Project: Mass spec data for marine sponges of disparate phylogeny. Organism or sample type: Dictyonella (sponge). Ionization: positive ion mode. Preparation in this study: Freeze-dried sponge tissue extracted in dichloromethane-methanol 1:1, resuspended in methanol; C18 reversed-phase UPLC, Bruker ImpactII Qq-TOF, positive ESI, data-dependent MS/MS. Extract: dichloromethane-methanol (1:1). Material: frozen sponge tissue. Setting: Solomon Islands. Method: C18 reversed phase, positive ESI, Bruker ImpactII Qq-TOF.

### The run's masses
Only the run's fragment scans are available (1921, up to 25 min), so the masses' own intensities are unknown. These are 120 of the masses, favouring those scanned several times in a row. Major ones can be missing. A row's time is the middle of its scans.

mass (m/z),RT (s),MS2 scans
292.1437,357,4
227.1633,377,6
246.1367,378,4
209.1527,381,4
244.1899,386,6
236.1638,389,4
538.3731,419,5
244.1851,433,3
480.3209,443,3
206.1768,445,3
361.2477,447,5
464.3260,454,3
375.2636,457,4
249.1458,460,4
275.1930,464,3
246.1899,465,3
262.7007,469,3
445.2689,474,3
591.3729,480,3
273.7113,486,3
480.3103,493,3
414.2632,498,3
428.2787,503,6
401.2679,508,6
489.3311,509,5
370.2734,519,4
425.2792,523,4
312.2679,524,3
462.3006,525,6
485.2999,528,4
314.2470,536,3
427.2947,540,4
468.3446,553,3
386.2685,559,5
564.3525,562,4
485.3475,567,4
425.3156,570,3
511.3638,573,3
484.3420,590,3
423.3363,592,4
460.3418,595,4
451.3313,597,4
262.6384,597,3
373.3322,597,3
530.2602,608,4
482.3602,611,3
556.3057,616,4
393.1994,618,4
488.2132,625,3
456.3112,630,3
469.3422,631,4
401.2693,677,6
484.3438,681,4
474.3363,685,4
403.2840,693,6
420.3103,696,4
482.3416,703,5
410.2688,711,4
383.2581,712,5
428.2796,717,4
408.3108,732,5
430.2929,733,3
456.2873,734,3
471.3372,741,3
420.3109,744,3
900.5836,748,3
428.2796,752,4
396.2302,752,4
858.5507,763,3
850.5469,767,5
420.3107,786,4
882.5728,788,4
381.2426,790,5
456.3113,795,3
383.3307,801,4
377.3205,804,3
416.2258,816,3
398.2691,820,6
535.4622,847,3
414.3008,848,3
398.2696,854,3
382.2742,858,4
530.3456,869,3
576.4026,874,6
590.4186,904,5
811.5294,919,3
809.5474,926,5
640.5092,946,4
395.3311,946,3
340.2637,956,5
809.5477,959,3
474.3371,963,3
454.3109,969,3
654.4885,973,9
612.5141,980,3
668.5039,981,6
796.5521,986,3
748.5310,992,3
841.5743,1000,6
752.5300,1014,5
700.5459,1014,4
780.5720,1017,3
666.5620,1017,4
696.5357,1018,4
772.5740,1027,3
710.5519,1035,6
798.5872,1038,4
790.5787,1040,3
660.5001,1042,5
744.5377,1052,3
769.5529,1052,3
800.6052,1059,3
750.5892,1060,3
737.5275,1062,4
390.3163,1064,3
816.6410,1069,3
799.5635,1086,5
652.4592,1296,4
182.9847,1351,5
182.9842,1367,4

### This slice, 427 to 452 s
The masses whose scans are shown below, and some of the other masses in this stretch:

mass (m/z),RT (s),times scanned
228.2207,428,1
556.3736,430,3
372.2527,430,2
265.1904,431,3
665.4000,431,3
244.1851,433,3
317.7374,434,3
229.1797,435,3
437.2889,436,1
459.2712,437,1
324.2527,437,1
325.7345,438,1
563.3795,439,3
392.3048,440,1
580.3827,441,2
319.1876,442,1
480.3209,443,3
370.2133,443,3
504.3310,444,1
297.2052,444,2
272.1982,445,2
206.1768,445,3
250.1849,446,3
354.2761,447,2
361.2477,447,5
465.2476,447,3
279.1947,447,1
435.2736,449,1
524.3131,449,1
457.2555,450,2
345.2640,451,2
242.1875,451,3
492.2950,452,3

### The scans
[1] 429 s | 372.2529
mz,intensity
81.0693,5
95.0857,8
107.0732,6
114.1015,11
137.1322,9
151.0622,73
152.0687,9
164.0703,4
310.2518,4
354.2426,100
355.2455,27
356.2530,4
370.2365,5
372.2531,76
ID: Ion formula probably C23H34NO3+.
Annotated peaks: 372.2531 C23H34NO3+ (precursor) | 354.2426 C23H32NO2+ | 310.2518 C22H32N+ | 164.0703 C9H10NO2+ | 95.0857 C7H11+ | 81.0693 C6H9+

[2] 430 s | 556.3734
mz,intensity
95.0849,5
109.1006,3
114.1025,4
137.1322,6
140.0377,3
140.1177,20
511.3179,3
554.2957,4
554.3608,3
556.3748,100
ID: Mass differences fit C2H7N to 511.3179. Formula candidates: C32H50N3O5+, score 0.12.

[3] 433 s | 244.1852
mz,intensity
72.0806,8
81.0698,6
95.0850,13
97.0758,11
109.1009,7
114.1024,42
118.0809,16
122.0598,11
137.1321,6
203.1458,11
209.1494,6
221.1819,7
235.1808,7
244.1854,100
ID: Mass differences fit H2O + NH3 to 209.1494. Fragments with one fitting formula: 109.1009 C8H13+, 97.0758 C5H9N2+, 81.0698 C6H9+, 72.0806 C4H10N+.

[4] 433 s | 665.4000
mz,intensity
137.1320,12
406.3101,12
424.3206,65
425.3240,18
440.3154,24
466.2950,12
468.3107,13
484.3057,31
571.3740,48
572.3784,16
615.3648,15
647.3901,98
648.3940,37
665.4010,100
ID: Mass differences fit H2O to 647.3901. Formula candidates: C35H57N2O10+, score 0.33.

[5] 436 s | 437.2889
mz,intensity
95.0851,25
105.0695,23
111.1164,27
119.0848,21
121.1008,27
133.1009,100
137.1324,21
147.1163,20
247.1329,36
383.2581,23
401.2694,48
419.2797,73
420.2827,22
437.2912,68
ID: Ion C25H41O6+, likely [M+H]+ of C25H40O6; structure open.
Annotated peaks: 419.2797 C25H39O5+ | 401.2694 C25H37O4+ | 383.2581 C25H35O3+ | 247.1329 C15H19O3+ | 147.1163 C11H15+ | 133.1009 C10H13+ | 119.0848 C9H11+ | 111.1164 C8H15+ | 105.0695 C8H9+ | 95.0851 C7H11+

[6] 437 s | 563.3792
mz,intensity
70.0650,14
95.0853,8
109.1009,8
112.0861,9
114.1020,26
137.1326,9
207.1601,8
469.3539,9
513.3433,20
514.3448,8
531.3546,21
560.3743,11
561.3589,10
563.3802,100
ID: Mass differences fit CH4O to 531.3546. Fragments with one fitting formula: 109.1009 C8H13+, 95.0853 C7H11+, 70.0650 C4H8N+. Possible markers: 70.0650 (proline immonium).

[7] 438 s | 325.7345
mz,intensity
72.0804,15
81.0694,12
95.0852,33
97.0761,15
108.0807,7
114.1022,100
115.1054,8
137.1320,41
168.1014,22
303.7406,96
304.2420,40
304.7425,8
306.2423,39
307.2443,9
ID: Fragments with one fitting formula: 108.0807 C7H10N+, 97.0761 C5H9N2+, 95.0852 C7H11+, 72.0804 C4H10N+.

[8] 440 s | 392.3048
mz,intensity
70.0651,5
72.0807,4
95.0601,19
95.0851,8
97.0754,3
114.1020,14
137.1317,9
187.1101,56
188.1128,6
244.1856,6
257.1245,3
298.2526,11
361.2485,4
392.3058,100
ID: Formula candidates: C26H38N3+, score 0.51. Assuming C26H38N3+: assigned ions: 298.2526 C21H32N+, 114.1020 C5H12N3+, 97.0754 C5H9N2+, 95.0851 C7H11+, 95.0601 C5H7N2+, 72.0807 C4H10N+, 70.0651 C4H8N+.

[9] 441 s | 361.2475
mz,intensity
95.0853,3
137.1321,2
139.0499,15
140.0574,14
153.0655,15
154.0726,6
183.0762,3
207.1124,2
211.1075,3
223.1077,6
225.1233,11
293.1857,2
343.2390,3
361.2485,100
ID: Ion C21H33N2O3+, likely [M+H]+ of C21H32N2O3; structure open.
Annotated peaks: 361.2485 C21H33N2O3+ (precursor) | 343.2390 C21H31N2O2+ | 293.1857 C16H25N2O3+ | 225.1233 C11H17N2O3+ | 223.1077 C11H15N2O3+ | 211.1075 C10H15N2O3+ | 207.1124 C11H15N2O2+ | 183.0762 C8H11N2O3+ | 153.0655 C7H9N2O2+ | 139.0499 C6H7N2O2+ | 95.0853 C7H11+

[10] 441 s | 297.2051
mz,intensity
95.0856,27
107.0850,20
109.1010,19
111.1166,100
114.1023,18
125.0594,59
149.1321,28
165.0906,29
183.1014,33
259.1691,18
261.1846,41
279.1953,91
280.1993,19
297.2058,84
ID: The ion is C17H29O4+.
Annotated peaks: 297.2058 C17H29O4+ (precursor) | 279.1953 C17H27O3+ | 261.1846 C17H25O2+ | 183.1014 C10H15O3+ | 165.0906 C10H13O2+ | 149.1321 C11H17+ | 125.0594 C7H9O2+ | 111.1166 C8H15+ | 109.1010 C8H13+ | 107.0850 C8H11+ | 95.0856 C7H11+

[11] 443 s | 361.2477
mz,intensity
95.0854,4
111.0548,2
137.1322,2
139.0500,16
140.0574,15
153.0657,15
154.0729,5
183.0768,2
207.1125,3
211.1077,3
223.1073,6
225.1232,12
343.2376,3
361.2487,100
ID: Ion C21H33N2O3+, likely [M+H]+ of C21H32N2O3; structure open.
Annotated peaks: 361.2487 C21H33N2O3+ (precursor) | 343.2376 C21H31N2O2+ | 225.1232 C11H17N2O3+ | 223.1073 C11H15N2O3+ | 211.1077 C10H15N2O3+ | 207.1125 C11H15N2O2+ | 183.0768 C8H11N2O3+ | 153.0657 C7H9N2O2+ | 139.0500 C6H7N2O2+ | 111.0548 C5H7N2O+ | 95.0854 C7H11+

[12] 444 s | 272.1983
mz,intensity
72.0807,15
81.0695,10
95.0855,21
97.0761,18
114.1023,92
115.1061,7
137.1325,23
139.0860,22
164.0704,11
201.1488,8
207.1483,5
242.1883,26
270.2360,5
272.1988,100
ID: Mass differences fit CH2O to 242.1883. Fragments with one fitting formula: 97.0761 C5H9N2+, 95.0855 C7H11+, 81.0695 C6H9+, 72.0807 C4H10N+.

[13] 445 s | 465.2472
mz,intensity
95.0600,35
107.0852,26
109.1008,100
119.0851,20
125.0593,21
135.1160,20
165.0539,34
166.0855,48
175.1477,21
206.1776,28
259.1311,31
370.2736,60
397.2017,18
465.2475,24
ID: Ion formula probably C25H37O8+.
Annotated peaks: 465.2475 C25H37O8+ (precursor) | 397.2017 C24H29O5+ | 259.1311 C16H19O3+ | 175.1477 C13H19+ | 165.0539 C9H9O3+ | 135.1160 C10H15+ | 125.0593 C7H9O2+ | 119.0851 C9H11+ | 109.1008 C8H13+ | 107.0852 C8H11+

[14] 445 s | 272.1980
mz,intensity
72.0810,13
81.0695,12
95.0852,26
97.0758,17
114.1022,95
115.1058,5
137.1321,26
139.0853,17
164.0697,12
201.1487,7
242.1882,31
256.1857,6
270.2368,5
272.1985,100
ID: The ion is C16H27NNaO+. This ion alone may not settle the call.

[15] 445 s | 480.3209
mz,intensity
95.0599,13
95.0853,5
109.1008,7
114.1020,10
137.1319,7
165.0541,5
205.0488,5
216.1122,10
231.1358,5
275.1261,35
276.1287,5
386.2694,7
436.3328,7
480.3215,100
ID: Ion formula probably C29H42N3O3+.
Annotated peaks: 480.3215 C29H42N3O3+ (precursor) | 436.3328 C28H42N3O+ | 386.2694 C24H36NO3+ | 216.1122 C12H14N3O+ | 165.0541 C9H9O3+ | 114.1020 C5H12N3+ | 109.1008 C8H13+ | 95.0853 C7H11+ | 95.0599 C5H7N2+

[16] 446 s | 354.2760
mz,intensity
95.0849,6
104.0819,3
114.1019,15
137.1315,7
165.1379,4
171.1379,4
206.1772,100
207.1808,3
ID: Formula candidates: C19H36N3O3+, score 0.38.

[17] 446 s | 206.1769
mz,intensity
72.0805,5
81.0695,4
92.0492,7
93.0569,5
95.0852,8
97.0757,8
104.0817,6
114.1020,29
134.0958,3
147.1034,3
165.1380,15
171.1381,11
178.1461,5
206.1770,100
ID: Mass differences fit C2H4 to 178.1461, C3H9N to 147.1034.

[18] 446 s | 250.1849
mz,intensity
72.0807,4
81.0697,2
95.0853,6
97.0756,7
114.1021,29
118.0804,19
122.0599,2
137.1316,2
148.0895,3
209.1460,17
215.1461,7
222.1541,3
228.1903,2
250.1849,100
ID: Mass differences fit C2H4 to 222.1541. Fragments with one fitting formula: 72.0807 C4H10N+.

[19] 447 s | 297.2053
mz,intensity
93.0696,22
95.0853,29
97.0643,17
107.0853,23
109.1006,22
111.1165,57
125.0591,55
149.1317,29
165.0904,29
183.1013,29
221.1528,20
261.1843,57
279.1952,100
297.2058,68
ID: The ion is C17H29O4+.
Annotated peaks: 297.2058 C17H29O4+ (precursor) | 279.1952 C17H27O3+ | 261.1843 C17H25O2+ | 221.1528 C14H21O2+ | 183.1013 C10H15O3+ | 165.0904 C10H13O2+ | 149.1317 C11H17+ | 125.0591 C7H9O2+ | 111.1165 C8H15+ | 109.1006 C8H13+ | 107.0853 C8H11+ | 97.0643 C6H9O+ | 95.0853 C7H11+ | 93.0696 C7H9+

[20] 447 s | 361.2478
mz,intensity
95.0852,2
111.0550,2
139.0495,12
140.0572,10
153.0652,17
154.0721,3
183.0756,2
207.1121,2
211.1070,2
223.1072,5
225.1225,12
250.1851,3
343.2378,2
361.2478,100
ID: Ion C21H33N2O3+, likely [M+H]+ of C21H32N2O3; structure open.
Annotated peaks: 361.2478 C21H33N2O3+ (precursor) | 343.2378 C21H31N2O2+ | 225.1225 C11H17N2O3+ | 223.1072 C11H15N2O3+ | 211.1070 C10H15N2O3+ | 207.1121 C11H15N2O2+ | 183.0756 C8H11N2O3+ | 153.0652 C7H9N2O2+ | 139.0495 C6H7N2O2+ | 111.0550 C5H7N2O+ | 95.0852 C7H11+

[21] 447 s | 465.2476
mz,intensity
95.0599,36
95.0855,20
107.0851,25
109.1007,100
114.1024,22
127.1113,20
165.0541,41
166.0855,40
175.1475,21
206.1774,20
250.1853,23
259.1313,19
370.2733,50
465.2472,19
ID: Ion formula probably C25H37O8+.
Annotated peaks: 465.2472 C25H37O8+ (precursor) | 259.1313 C16H19O3+ | 175.1475 C13H19+ | 165.0541 C9H9O3+ | 127.1113 C8H15O+ | 109.1007 C8H13+ | 107.0851 C8H11+ | 95.0855 C7H11+

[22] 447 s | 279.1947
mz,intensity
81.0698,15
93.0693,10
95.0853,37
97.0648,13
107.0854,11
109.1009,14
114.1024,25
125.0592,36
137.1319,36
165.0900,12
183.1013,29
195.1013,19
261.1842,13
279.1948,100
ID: Ion formula probably C17H27O3+.
Annotated peaks: 279.1948 C17H27O3+ (precursor) | 261.1842 C17H25O2+ | 195.1013 C11H15O3+ | 183.1013 C10H15O3+ | 165.0900 C10H13O2+ | 125.0592 C7H9O2+ | 109.1009 C8H13+ | 107.0854 C8H11+ | 97.0648 C6H9O+ | 95.0853 C7H11+ | 93.0693 C7H9+ | 81.0698 C6H9+

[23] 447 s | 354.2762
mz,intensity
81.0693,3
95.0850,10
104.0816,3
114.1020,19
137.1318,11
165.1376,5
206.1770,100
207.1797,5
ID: Formula candidates: C19H36N3O3+, score 0.16.

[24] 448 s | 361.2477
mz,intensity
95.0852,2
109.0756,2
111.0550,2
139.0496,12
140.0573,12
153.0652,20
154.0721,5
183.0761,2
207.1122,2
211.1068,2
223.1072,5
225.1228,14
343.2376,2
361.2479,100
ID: Ion C21H33N2O3+, likely [M+H]+ of C21H32N2O3; structure open.
Annotated peaks: 361.2479 C21H33N2O3+ (precursor) | 343.2376 C21H31N2O2+ | 225.1228 C11H17N2O3+ | 223.1072 C11H15N2O3+ | 211.1068 C10H15N2O3+ | 207.1122 C11H15N2O2+ | 183.0761 C8H11N2O3+ | 153.0652 C7H9N2O2+ | 139.0496 C6H7N2O2+ | 111.0550 C5H7N2O+ | 109.0756 C6H9N2+ | 95.0852 C7H11+

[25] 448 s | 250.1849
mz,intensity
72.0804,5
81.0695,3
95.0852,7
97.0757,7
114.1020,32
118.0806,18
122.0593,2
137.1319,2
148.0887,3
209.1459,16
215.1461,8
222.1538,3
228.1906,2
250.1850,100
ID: Fragments with one fitting formula: 72.0804 C4H10N+.

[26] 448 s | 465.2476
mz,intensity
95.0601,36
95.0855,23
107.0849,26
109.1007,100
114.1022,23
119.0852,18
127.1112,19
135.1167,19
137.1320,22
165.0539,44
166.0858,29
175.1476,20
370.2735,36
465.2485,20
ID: Ion formula probably C25H37O8+.
Annotated peaks: 465.2485 C25H37O8+ (precursor) | 175.1476 C13H19+ | 165.0539 C9H9O3+ | 135.1167 C10H15+ | 127.1112 C8H15O+ | 119.0852 C9H11+ | 109.1007 C8H13+ | 107.0849 C8H11+ | 95.0855 C7H11+

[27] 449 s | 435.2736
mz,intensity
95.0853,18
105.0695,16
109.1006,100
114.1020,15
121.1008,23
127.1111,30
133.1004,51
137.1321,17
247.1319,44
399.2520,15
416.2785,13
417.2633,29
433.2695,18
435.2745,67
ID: Ion C25H39O6+, likely [M+H]+ of C25H38O6; structure open.
Annotated peaks: 417.2633 C25H37O5+ | 399.2520 C25H35O4+ | 247.1319 C15H19O3+ | 133.1004 C10H13+ | 127.1111 C8H15O+ | 109.1006 C8H13+ | 105.0695 C8H9+ | 95.0853 C7H11+

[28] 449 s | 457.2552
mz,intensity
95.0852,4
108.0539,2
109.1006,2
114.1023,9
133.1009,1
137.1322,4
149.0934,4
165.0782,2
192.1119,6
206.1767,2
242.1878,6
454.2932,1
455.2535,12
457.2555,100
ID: Appears at about the same time as scan 27, and together they fit one molecule, C25H38O6, as [M+H]+ there and [M+Na]+ here. From this scan alone: Fragments with one fitting formula: 133.1009 C10H13+, 95.0852 C7H11+.

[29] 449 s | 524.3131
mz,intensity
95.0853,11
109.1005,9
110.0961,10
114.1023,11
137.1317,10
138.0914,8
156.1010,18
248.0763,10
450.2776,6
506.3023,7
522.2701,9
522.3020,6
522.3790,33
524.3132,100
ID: Mass differences fit H2O to 506.3023. Fragments with one fitting formula: 110.0961 C7H12N+, 95.0853 C7H11+.

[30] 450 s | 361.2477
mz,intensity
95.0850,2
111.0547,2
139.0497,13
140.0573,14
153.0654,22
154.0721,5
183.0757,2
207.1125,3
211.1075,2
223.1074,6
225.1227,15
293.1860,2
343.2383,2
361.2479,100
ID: Ion C21H33N2O3+, likely [M+H]+ of C21H32N2O3; structure open.
Annotated peaks: 361.2479 C21H33N2O3+ (precursor) | 343.2383 C21H31N2O2+ | 293.1860 C16H25N2O3+ | 225.1227 C11H17N2O3+ | 223.1074 C11H15N2O3+ | 211.1075 C10H15N2O3+ | 207.1125 C11H15N2O2+ | 183.0757 C8H11N2O3+ | 153.0654 C7H9N2O2+ | 139.0497 C6H7N2O2+ | 111.0547 C5H7N2O+ | 95.0850 C7H11+

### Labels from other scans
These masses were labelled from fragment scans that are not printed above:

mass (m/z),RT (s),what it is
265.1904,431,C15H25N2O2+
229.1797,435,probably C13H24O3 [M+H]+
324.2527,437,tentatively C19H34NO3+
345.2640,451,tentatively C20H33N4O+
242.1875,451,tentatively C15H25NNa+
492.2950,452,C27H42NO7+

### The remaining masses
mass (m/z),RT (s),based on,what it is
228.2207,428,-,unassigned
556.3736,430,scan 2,unassigned
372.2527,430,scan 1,tentatively C23H34NO3+
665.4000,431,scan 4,unassigned
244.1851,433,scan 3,unassigned
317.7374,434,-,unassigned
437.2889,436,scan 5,probably C25H40O6 [M+H]+
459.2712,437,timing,probably [M+Na]+ of the molecule that gives 437.2889 (C25H40O6)
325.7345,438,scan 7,unassigned
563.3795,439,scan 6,unassigned
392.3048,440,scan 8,unassigned
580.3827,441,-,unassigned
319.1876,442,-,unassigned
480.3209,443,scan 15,tentatively C29H42N3O3+
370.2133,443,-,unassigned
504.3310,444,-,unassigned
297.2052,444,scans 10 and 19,C17H29O4+
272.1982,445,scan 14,probably C16H27NNaO+
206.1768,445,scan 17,unassigned
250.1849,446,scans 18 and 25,unassigned
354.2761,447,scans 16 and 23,unassigned
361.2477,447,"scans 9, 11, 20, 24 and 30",probably C21H32N2O3 [M+H]+
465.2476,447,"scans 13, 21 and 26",tentatively C25H37O8+
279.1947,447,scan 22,tentatively C17H27O3+
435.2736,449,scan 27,probably C25H38O6 [M+H]+
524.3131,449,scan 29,unassigned
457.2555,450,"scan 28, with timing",probably [M+Na]+ of the molecule that gives 435.2736 (C25H38O6)

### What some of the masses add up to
- At 436 s, 2 masses probably come from one molecule, C25H40O6: 437.2889 [M+H]+ and 459.2712 [M+Na]+.
- At 449 s, 2 masses probably come from one molecule, C25H38O6: 435.2736 [M+H]+ and 457.2555 [M+Na]+.